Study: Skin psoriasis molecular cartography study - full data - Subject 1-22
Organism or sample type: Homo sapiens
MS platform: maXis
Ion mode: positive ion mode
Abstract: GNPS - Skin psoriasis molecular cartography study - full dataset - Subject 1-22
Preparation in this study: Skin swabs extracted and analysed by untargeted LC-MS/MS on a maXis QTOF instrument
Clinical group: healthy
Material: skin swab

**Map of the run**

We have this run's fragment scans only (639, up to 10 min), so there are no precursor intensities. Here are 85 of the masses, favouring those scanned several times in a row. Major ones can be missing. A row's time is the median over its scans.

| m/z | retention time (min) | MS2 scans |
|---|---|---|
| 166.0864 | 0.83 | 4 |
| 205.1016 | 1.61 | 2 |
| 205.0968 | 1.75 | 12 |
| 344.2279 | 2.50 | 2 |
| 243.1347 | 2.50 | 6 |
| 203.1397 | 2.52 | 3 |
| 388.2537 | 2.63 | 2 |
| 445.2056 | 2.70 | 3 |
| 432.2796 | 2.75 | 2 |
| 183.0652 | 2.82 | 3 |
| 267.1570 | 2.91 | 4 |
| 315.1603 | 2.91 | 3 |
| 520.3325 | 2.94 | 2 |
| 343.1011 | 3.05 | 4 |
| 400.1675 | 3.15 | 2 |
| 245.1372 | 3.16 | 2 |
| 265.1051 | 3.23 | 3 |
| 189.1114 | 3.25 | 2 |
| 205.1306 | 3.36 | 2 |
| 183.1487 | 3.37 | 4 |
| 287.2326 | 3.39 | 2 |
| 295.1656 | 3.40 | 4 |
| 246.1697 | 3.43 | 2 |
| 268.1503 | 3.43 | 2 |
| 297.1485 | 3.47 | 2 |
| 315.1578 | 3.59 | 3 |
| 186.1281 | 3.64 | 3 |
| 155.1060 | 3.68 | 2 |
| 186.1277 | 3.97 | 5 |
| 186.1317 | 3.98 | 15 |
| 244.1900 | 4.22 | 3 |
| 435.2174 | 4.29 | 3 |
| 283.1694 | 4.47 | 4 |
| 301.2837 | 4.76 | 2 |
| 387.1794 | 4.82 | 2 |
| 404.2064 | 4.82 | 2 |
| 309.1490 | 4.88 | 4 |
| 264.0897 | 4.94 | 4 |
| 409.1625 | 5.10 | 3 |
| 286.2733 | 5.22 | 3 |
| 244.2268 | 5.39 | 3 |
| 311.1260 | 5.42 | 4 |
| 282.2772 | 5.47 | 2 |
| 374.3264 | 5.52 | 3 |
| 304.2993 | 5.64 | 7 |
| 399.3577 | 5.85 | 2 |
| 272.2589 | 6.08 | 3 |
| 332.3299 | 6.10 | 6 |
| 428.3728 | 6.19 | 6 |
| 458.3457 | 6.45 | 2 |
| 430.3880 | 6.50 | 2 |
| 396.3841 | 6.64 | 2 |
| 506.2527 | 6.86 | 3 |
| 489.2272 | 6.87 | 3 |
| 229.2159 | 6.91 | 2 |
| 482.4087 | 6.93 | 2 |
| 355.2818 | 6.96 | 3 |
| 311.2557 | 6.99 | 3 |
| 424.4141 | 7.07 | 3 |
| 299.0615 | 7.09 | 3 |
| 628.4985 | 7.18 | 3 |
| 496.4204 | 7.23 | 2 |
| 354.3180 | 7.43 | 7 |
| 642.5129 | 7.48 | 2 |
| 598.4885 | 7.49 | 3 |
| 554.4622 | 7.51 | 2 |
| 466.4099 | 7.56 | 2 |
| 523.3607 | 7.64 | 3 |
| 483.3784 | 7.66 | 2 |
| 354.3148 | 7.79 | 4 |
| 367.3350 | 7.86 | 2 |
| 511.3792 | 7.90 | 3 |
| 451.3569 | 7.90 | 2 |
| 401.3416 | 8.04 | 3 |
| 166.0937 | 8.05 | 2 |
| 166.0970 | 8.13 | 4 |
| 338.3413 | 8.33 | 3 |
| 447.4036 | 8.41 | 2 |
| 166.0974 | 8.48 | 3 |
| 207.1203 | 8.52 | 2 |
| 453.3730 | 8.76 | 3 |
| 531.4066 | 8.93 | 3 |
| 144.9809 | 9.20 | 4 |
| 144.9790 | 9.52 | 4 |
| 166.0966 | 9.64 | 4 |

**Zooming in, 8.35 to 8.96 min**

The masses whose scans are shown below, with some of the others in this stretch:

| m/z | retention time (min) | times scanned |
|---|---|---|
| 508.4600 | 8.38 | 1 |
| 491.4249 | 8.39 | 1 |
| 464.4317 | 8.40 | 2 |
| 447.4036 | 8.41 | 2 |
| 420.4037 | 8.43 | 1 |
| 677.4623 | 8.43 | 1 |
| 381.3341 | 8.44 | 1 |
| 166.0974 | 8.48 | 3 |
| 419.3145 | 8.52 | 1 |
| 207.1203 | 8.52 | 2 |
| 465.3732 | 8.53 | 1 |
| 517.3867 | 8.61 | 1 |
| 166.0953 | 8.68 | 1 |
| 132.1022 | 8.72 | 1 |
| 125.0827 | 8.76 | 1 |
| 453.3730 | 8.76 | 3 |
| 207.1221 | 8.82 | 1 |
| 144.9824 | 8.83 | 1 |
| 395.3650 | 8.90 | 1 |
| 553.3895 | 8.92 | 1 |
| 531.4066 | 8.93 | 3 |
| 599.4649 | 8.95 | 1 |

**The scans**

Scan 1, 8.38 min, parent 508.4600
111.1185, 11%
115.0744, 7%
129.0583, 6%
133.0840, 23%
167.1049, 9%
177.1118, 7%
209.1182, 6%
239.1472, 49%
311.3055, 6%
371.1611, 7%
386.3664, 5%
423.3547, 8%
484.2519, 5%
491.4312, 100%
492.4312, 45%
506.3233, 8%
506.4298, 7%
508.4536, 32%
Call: Likely formula C28H58O6 ([M+NH4]+, ion C28H62NO6+). A better scan would help confirm this.
Possible structures for C28H58O6 [M+NH4]+ (probability):
  2-[2-[2-[2-(2-octadecoxyethoxy)ethoxy]ethoxy]ethoxy]ethanol, CCCCCCCCCCCCCCCCCCOCCOCCOCCOCCOCCO, p=36%
  none of these, p=64%

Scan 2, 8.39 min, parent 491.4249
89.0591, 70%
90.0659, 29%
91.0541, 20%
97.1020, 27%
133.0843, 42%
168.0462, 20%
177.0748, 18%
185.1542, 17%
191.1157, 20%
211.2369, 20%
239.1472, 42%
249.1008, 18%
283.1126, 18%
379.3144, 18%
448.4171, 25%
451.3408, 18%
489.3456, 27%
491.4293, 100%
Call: Precursor loses HNCO to 448.4171. Small ions: 97.1020 C7H13+, 91.0541 C7H7+, 89.0591 C4H9O2+. Often a marker: 91.0541 (benzyl or tropylium), 89.0591 (polyethylene glycol unit); isomers are possible.

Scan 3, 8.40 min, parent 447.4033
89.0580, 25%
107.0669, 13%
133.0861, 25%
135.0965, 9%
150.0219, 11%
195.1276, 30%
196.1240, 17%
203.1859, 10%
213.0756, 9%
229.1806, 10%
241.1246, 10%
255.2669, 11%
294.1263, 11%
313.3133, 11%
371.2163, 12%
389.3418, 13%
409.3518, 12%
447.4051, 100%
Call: Tentative composition C26H55O5+. A better scan would help confirm this.

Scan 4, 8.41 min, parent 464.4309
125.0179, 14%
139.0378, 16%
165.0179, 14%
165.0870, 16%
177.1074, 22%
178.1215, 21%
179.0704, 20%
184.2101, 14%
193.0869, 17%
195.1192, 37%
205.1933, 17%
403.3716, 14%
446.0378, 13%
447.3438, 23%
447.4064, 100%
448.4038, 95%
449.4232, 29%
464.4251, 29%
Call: Tentative composition C26H58NO5+.

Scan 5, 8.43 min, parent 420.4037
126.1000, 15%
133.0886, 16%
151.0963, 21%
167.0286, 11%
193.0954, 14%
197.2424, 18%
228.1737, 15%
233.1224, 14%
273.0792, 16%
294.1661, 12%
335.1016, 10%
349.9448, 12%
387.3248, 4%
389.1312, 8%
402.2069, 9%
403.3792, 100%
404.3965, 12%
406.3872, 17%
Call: Tentative composition C24H54NO4+.

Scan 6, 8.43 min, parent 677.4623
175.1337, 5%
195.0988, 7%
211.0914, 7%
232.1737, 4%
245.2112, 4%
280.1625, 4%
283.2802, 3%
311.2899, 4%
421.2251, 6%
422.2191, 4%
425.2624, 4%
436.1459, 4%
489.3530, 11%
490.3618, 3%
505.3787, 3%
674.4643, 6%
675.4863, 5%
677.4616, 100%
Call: Tentative composition C37H66NaO9+. This ion alone may not settle the call.

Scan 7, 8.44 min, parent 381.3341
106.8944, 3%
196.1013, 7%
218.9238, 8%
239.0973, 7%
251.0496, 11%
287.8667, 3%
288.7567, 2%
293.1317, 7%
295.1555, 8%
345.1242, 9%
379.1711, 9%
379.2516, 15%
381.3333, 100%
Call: Composition C22H46NaO3+; not identified further. This ion alone may not settle the call.

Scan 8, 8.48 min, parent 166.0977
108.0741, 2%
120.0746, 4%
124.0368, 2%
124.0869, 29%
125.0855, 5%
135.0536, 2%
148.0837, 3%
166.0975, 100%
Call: Likely formula C8H11N3O ([M+H]+, ion C8H12N3O+). Likely class: Organonitrogen compounds. A better scan would help confirm this.

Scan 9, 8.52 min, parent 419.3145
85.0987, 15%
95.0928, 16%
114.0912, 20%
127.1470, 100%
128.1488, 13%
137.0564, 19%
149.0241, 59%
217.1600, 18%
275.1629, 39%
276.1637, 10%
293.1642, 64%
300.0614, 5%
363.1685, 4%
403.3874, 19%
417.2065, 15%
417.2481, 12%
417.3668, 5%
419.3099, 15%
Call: Likely formula C26H42O4 ([M+H]+, ion C26H43O4+). Likely class: Benzene and substituted derivatives.
Possible structures for C26H42O4 [M+H]+ (probability):
  Diisononyl phthalate, CC(C)CCCCCCOC(=O)c1ccccc1C(=O)OCCCCCCC(C)C, p=29%
  Bis(3,5,5-trimethylhexyl) phthalate, CC(CCOC(=O)c1ccccc1C(=O)OCCC(C)CC(C)(C)C)CC(C)(C)C, p=6%
  bis(4,5,5-trimethylhexyl) benzene-1,2-dicarboxylate, CC(CCCOC(=O)c1ccccc1C(=O)OCCCC(C)C(C)(C)C)C(C)(C)C, p=4%
  bis(3,4,4-trimethylhexyl) benzene-1,2-dicarboxylate, CCC(C)(C)C(C)CCOC(=O)c1ccccc1C(=O)OCCC(C)C(C)(C)CC, p=4%
  bis(4,6-dimethylheptyl) benzene-1,2-dicarboxylate, CC(C)CC(C)CCCOC(=O)c1ccccc1C(=O)OCCCC(C)CC(C)C, p=4%
  none of these, p=53%

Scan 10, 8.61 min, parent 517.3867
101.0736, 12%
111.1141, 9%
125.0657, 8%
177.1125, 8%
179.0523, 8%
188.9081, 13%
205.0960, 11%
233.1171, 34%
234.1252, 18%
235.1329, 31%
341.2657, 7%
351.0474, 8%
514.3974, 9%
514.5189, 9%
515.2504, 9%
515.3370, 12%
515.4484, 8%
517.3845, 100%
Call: Tentative composition C32H53O5+. A better scan would help confirm this.

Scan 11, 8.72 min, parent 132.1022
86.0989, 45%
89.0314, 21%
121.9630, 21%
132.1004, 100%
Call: Composition C6H14NO2+; not identified further.

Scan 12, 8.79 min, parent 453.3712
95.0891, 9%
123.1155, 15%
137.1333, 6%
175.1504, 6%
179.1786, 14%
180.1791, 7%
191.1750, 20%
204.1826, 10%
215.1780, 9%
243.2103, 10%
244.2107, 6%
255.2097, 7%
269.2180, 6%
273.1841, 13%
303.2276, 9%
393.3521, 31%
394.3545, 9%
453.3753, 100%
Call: Tentative composition C31H49O2+.

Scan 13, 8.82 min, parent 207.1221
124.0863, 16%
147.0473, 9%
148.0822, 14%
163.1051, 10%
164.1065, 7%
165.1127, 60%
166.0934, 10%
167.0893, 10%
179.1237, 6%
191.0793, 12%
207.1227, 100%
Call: Tentative composition C10H15N4O+. A better scan would help confirm this.

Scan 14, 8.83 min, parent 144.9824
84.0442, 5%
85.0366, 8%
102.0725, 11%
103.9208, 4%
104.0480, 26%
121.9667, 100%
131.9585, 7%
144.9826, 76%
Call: Reads as inorganic or metal-containing ion.

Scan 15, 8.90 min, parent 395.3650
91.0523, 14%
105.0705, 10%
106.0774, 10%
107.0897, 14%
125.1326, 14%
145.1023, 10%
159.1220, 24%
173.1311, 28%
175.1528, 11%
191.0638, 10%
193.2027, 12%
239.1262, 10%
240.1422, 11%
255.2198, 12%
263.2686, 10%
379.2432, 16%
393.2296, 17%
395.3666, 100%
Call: Tentative composition C29H47+. A better scan would help confirm this.

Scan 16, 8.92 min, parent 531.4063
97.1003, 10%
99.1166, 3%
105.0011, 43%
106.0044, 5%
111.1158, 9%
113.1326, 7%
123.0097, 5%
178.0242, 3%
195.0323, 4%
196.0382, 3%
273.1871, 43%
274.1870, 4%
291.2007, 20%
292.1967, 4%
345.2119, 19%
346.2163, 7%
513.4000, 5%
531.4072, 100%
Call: [M+H]+ of C30H58O5S; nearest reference CCCCCCCCCCCCOC(=O)CCSCCC(=O)OCCCCCCC(O)CCCCC, or a close isomer. Chain, branch and double-bond positions are not determined. Belongs to Carboxylic acids and derivatives.

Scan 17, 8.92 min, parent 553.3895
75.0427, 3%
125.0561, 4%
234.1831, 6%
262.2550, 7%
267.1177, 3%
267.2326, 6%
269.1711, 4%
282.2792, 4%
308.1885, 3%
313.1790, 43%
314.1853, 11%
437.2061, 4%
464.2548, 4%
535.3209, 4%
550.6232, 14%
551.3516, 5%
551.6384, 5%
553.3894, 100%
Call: Comes out with scan 16, and the two masses fit one molecule, C30H58O5S, as [M+H]+ there and [M+Na]+ here. From this scan alone: Tentatively vitamin e succinate, Cc1c(C)c2c(c(C)c1OC(=O)CCC(=O)O)CCC(C)(CCCC(C)CCCC(C)CCCC(C)C)O2 or a related isomer (C33H54O5, [M+Na]+). Likely class: Prenol lipids. A better scan would help confirm this.

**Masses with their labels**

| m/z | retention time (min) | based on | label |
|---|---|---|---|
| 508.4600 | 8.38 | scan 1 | probably C28H58O6 [M+NH4]+, in a PEG-type series, so probably a contaminant |
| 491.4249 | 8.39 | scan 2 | unassigned |
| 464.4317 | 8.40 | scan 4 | tentatively C26H58NO5+, in a PEG-type series, so probably a contaminant |
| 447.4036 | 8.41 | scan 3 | tentatively C26H55O5+ |
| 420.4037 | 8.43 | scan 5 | tentatively C24H54NO4+, in a PEG-type series, so probably a contaminant |
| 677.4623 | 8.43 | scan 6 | tentatively C37H66NaO9+ |
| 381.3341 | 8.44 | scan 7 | probably C22H46NaO3+ |
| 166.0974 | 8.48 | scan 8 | probably C8H11N3O [M+H]+ |
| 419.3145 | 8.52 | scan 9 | probably C26H42O4 [M+H]+ |
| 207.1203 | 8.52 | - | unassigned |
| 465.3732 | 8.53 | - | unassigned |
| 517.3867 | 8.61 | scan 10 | tentatively C32H53O5+ |
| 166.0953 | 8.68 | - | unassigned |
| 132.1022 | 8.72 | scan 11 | probably C6H14NO2+ |
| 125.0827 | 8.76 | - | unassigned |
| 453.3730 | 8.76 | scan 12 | tentatively C31H49O2+ |
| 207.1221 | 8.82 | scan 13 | tentatively C10H15N4O+ |
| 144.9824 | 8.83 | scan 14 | probably an inorganic or metal-containing ion |
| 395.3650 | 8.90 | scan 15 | tentatively C29H47+ |
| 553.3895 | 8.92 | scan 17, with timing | tentatively vitamin e succinate or an isomer, C33H54O5 [M+Na]+, though it may just be [M+Na]+ of the molecule that gives 531.4066 (tentatively CCCCCCCCCCCCOC(=O)CCSCCC(=O)OCCCCCCC(O)CCCCC or an isomer), usually a lab contaminant |
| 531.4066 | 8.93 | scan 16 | tentatively CCCCCCCCCCCCOC(=O)CCSCCC(=O)OCCCCCCC(O)CCCCC or an isomer, C30H58O5S [M+H]+, usually a lab contaminant |
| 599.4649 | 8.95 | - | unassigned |